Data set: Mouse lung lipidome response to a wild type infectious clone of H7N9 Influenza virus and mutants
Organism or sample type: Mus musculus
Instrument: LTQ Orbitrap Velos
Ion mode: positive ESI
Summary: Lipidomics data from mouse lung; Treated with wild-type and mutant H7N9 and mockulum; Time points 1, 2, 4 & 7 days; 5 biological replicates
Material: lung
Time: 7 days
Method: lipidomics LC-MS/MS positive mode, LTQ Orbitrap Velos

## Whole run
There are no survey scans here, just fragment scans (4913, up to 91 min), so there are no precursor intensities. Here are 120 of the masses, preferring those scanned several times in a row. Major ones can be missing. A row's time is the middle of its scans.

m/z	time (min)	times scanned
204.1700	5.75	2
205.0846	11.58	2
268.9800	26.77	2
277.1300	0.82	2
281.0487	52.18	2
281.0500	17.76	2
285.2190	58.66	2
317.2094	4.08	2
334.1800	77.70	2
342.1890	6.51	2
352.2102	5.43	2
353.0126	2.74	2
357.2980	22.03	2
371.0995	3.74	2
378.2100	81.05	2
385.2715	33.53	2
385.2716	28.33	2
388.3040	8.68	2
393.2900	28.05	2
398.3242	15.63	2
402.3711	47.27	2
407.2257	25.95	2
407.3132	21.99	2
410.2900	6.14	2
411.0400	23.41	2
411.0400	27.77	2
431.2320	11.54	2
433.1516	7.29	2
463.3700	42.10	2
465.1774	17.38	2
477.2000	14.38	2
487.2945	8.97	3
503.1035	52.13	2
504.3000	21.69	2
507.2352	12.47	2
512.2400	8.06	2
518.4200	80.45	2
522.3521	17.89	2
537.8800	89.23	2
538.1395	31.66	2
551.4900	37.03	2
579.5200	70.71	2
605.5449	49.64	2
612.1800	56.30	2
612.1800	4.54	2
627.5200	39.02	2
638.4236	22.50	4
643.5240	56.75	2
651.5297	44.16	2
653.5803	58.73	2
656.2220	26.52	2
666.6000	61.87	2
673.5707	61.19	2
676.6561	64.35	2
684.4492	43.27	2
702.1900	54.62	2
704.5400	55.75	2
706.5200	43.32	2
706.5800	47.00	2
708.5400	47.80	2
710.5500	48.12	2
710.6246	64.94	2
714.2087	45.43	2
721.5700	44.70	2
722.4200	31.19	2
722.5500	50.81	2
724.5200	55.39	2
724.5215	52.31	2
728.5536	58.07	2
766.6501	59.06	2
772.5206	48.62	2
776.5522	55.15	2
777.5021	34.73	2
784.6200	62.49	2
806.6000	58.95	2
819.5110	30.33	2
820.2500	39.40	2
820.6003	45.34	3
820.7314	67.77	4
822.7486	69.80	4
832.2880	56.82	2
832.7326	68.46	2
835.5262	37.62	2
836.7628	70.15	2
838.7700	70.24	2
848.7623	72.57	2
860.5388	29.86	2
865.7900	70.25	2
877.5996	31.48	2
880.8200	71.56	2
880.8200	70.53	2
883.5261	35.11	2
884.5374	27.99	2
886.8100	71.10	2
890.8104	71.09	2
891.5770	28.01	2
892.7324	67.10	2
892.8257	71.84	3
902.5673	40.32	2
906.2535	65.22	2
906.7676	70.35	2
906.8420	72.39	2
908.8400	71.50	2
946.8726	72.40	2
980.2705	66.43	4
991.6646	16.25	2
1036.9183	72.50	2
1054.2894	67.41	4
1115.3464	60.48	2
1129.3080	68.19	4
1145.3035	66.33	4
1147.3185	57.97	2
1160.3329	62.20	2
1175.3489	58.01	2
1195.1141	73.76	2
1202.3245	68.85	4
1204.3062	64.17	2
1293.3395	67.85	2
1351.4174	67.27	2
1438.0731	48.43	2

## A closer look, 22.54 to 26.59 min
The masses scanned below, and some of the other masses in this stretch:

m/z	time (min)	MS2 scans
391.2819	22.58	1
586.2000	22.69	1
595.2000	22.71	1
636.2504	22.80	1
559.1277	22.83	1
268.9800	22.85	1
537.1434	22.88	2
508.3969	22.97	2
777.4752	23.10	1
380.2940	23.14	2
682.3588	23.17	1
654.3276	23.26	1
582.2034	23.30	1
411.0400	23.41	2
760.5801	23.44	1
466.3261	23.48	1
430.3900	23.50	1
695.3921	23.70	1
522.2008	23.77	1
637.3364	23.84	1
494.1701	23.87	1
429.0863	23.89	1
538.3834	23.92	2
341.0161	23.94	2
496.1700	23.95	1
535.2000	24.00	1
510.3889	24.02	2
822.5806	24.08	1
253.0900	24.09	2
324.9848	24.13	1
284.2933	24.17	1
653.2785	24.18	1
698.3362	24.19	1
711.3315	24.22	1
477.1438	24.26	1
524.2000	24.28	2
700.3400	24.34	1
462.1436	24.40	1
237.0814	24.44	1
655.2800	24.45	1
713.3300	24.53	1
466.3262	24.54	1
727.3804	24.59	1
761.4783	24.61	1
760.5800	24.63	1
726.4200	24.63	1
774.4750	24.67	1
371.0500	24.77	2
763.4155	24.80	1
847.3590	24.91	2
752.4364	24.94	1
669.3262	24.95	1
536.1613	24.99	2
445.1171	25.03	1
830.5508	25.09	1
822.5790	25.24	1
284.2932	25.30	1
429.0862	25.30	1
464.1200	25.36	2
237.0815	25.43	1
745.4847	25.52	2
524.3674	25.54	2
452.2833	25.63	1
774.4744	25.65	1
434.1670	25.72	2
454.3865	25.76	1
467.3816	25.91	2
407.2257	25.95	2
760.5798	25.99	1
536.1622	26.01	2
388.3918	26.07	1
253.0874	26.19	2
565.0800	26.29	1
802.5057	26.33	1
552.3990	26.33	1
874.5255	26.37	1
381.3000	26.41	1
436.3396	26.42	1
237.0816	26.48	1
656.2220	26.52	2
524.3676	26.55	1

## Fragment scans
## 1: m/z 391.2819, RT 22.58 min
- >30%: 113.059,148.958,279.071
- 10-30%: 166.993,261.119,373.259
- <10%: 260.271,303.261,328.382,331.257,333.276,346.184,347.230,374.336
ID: Ion formula probably C24H39O4+. Some main peaks are unassigned, so the spectrum may be mixed.

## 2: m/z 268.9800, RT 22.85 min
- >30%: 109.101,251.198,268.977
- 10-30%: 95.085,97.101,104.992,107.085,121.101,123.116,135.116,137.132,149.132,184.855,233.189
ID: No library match. No formula scored well.

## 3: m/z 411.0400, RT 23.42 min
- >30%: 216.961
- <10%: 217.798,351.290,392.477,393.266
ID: [M+H]+ of C15H14N4O6S2; best candidate, uncertain: ceftibuten, Nc1nc(C(=CCC(=O)O)C(=O)NC2C(=O)N3C(C(=O)O)=CCSC23)cs1.
Possible structures for C15H14N4O6S2 [M+H]+ (probability):
  ceftibuten, Nc1nc(C(=CCC(=O)O)C(=O)NC2C(=O)N3C(C(=O)O)=CCSC23)cs1, p=62%
  none of these, p=38%

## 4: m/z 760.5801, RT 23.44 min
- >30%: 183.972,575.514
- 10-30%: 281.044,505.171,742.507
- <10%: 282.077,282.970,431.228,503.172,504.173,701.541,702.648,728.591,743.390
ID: Ion formula probably C42H83NO8P+. A better scan would help confirm this. Some main peaks are unassigned, so the spectrum may be mixed.

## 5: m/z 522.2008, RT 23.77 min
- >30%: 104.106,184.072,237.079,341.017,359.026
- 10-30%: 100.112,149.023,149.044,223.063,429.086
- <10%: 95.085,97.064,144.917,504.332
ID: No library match. No formula scored well. Fragments with one fitting formula: 104.106 C5H14NO+, 100.112 C6H14N+, 95.085 C7H11+.

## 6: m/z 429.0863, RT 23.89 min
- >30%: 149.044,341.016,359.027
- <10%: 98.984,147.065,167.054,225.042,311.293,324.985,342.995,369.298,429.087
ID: Likely siloxane background ion.

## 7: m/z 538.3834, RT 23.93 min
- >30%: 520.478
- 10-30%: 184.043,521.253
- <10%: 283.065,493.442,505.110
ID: Ion formula probably C27H57NO7P+. Some main peaks are unassigned, so the spectrum may be mixed.

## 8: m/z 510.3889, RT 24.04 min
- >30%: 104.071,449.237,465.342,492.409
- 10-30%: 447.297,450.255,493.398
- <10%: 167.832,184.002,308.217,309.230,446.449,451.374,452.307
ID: Ion formula probably C26H57NO6P+. Some main peaks are unassigned, so the spectrum may be mixed.

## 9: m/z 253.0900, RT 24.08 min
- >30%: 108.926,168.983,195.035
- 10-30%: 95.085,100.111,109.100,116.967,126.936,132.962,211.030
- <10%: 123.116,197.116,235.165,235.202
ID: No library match. No formula scored well. Fragments with one fitting formula: 123.116 C9H15+, 109.100 C8H13+, 95.085 C7H11+.

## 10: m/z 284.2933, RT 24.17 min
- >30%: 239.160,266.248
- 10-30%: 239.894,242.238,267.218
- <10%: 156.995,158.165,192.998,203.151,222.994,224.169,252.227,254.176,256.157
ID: Ion formula probably C18H38NO+.

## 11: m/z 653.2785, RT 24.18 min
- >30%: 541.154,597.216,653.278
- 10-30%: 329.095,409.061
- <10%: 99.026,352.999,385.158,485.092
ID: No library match. Ranked ion formulas (unconfirmed): C29H49O14S+, score 0.33; C36H42N2NaO8+, score 0.10. Mass differences fit C4H8 to 597.216.

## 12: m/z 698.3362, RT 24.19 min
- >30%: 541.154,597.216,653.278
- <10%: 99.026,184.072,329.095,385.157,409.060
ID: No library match. Ranked ion formulas (unconfirmed): C34H52NO14+, score 0.13; C38H49N3NaO8+, score 0.09. Mass differences fit C2H7N to 653.278.

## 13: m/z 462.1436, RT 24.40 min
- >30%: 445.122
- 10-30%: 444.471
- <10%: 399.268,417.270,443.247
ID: Likely siloxane background ion. A better scan would help confirm this.

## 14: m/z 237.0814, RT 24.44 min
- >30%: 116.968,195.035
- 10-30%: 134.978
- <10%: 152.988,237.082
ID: Likely inorganic or metal-containing ion.

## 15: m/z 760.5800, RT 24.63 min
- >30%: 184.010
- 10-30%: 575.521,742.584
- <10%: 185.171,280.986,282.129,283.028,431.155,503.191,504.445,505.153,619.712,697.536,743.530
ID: The ion is C42H83NO8P+. A better scan would help confirm this.

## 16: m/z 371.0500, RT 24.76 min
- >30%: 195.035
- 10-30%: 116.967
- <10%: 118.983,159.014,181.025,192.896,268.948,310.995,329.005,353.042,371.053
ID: Likely metal adduct ion. A better scan would help confirm this.

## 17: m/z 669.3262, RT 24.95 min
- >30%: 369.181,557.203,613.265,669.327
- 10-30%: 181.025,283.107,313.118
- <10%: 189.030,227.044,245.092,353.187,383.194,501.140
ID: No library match. Ranked ion formulas (unconfirmed): C41H46N2NaO5+, score 0.32. Mass differences fit C4H8 to 613.265.

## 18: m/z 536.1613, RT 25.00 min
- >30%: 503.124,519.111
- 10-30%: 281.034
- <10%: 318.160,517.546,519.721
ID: Likely siloxane background ion. A better scan would help confirm this.

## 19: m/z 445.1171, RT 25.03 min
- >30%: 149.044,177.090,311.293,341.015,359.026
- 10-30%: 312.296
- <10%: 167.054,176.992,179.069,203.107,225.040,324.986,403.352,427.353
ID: Likely siloxane background ion.

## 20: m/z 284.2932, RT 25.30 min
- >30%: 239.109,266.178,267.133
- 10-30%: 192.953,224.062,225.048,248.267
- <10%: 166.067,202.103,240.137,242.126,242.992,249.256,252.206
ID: Ion formula probably C18H38NO+. Some main peaks are unassigned, so the spectrum may be mixed.

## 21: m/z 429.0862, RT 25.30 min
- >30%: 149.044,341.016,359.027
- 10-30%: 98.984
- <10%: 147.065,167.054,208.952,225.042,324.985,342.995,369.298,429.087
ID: Likely siloxane background ion.

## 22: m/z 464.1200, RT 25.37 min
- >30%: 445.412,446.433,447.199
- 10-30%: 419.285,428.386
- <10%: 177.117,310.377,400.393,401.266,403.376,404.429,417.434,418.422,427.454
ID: Ion formula probably C22H18F4N3O4+. Some main peaks are unassigned, so the spectrum may be mixed.

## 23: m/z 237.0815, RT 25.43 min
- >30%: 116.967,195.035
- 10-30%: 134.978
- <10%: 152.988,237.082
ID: Likely inorganic or metal-containing ion.

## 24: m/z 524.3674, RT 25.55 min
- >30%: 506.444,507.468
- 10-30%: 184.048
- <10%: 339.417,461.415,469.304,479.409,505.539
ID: The ion is C26H55NO7P+. Some main peaks are unassigned, so the spectrum may be mixed.

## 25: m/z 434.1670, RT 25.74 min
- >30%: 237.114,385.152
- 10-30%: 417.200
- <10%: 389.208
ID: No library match. Ranked ion formulas (unconfirmed): C24H24N3O5+, score 0.10.

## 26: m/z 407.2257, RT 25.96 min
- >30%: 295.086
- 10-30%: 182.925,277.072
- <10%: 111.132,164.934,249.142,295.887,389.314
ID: The ion is C20H39O4S2+. A better scan would help confirm this. Some main peaks are unassigned, so the spectrum may be mixed.

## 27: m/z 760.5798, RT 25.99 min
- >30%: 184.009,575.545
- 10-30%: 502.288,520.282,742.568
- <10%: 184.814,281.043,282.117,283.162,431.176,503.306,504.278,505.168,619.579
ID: The ion is C42H83NO8P+. A better scan would help confirm this.

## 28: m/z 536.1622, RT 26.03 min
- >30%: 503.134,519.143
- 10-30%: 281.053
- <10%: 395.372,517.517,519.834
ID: Likely siloxane background ion. A better scan would help confirm this.

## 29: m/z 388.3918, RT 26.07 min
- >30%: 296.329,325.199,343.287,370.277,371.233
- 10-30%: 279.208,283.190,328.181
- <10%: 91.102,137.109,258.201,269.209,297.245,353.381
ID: [M]+ of C27H50N; a weak lead is N-Benzyldimethylstearyl ammonium, CCCCCCCCCCCCCCCCCC[N+](C)(C)Cc1ccccc1 or something close to it.

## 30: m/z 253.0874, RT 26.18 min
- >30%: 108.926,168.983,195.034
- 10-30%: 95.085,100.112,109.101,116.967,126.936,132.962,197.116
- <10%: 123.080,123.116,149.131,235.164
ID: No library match. No formula scored well. Fragments with one fitting formula: 149.131 C11H17+, 123.116 C9H15+, 109.101 C8H13+, 95.085 C7H11+.

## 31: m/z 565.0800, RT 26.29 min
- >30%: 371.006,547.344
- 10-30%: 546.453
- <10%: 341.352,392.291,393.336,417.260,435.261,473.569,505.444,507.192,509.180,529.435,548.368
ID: Ion formula probably C16H27N2O16P2+. A better scan would help confirm this.
Possible structures for C16H26N2O16P2 [M+H]+ (probability):
  dTDP-D-glucose, Cc1cn(C2CC(O)C(COP(=O)(O)OP(=O)(O)OC3OC(CO)C(O)C(O)C3O)O2)c(=O)[nH]c1=O, p=28%
  TDP-rhamnose, Cc1cn(C2OC(COP(=O)(O)OP(=O)(O)OC3OC(C)C(O)C(O)C3O)C(O)C2O)c(=O)[nH]c1=O, p=3%
  none of these, p=69%

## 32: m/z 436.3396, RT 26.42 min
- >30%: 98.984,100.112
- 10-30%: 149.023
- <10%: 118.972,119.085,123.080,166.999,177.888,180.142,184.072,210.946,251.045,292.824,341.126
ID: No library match. No formula scored well. Fragments with one fitting formula: 123.080 C8H11O+, 119.085 C9H11+, 100.112 C6H14N+.

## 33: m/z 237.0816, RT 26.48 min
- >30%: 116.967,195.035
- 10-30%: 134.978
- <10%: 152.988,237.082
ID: Likely inorganic or metal-containing ion.

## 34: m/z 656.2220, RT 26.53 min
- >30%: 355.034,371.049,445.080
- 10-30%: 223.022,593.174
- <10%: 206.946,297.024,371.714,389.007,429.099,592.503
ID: Likely siloxane background ion. A better scan would help confirm this.

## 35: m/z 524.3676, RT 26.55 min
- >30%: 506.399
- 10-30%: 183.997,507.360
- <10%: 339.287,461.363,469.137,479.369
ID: Ion formula probably C26H55NO7P+. Some main peaks are unassigned, so the spectrum may be mixed.

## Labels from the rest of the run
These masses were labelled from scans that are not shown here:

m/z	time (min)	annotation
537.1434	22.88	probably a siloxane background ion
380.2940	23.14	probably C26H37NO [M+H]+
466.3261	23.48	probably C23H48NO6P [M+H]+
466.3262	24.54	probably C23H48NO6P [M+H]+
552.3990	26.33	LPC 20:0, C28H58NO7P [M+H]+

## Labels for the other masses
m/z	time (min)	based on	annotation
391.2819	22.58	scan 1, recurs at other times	tentatively C24H39O4+ (the spectrum may be mixed) (perhaps background, or a peak's tail)
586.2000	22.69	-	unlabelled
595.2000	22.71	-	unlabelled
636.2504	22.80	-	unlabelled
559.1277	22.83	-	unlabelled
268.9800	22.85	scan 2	unlabelled
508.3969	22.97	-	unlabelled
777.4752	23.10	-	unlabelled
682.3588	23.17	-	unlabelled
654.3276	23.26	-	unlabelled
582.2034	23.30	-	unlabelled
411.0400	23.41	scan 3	tentatively ceftibuten, C15H14N4O6S2 [M+H]+
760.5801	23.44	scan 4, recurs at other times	tentatively C42H83NO8P+ (the spectrum may be mixed) (perhaps background, or a peak's tail)
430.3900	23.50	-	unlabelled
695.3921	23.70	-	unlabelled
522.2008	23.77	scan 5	unlabelled
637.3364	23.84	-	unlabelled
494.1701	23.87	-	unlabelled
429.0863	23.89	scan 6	probably a siloxane background ion
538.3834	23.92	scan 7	tentatively C27H57NO7P+ (the spectrum may be mixed)
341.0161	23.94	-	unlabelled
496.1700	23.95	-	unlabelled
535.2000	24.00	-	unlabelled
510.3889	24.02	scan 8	tentatively C26H57NO6P+ (the spectrum may be mixed)
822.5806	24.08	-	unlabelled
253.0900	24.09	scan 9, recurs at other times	unlabelled (perhaps background, or a peak's tail)
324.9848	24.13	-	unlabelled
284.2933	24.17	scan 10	tentatively C18H38NO+
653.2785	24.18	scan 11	unlabelled
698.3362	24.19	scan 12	unlabelled
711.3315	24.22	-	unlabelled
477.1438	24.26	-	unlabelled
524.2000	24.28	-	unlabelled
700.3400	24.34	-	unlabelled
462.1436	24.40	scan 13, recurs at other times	probably a siloxane background ion (perhaps background, or a peak's tail)
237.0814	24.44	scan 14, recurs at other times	probably an inorganic or metal-containing ion (perhaps background, or a peak's tail)
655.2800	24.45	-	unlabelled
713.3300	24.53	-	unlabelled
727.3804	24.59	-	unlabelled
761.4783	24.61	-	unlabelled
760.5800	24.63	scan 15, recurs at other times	probably C42H83NO8P+ (perhaps background, or a peak's tail)
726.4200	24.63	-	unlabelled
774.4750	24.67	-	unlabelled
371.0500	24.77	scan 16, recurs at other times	probably a metal adduct ion (perhaps background, or a peak's tail)
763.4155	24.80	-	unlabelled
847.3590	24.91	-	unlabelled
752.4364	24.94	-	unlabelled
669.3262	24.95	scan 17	unlabelled
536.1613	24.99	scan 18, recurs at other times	probably a siloxane background ion (perhaps background, or a peak's tail)
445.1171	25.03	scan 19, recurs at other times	probably a siloxane background ion (perhaps background, or a peak's tail)
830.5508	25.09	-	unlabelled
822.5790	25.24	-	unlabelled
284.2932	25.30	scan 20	tentatively C18H38NO+ (the spectrum may be mixed)
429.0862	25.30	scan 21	probably a siloxane background ion
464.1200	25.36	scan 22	tentatively C22H18F4N3O4+ (the spectrum may be mixed)
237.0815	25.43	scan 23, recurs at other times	probably an inorganic or metal-containing ion (perhaps background, or a peak's tail)
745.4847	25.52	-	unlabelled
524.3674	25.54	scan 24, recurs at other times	probably C26H55NO7P+ (the spectrum may be mixed) (perhaps background, or a peak's tail)
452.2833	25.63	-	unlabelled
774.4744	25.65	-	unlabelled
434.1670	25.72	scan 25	unlabelled
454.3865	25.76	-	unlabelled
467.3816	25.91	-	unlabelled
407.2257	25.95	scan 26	probably C20H39O4S2+ (the spectrum may be mixed)
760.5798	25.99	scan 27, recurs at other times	probably C42H83NO8P+ (perhaps background, or a peak's tail)
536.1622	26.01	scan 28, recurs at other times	probably a siloxane background ion (perhaps background, or a peak's tail)
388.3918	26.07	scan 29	tentatively N-Benzyldimethylstearyl ammonium or an isomer, C27H50N [M]+, usually a lab contaminant
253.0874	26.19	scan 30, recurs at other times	unlabelled (perhaps background, or a peak's tail)
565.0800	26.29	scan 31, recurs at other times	tentatively C16H27N2O16P2+ (perhaps background, or a peak's tail)
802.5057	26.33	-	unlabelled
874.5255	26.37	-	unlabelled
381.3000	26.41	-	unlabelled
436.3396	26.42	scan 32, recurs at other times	unlabelled (perhaps background, or a peak's tail)
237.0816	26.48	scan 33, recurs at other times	probably an inorganic or metal-containing ion (perhaps background, or a peak's tail)
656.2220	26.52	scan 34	probably a siloxane background ion
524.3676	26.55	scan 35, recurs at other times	tentatively C26H55NO7P+ (the spectrum may be mixed) (perhaps background, or a peak's tail)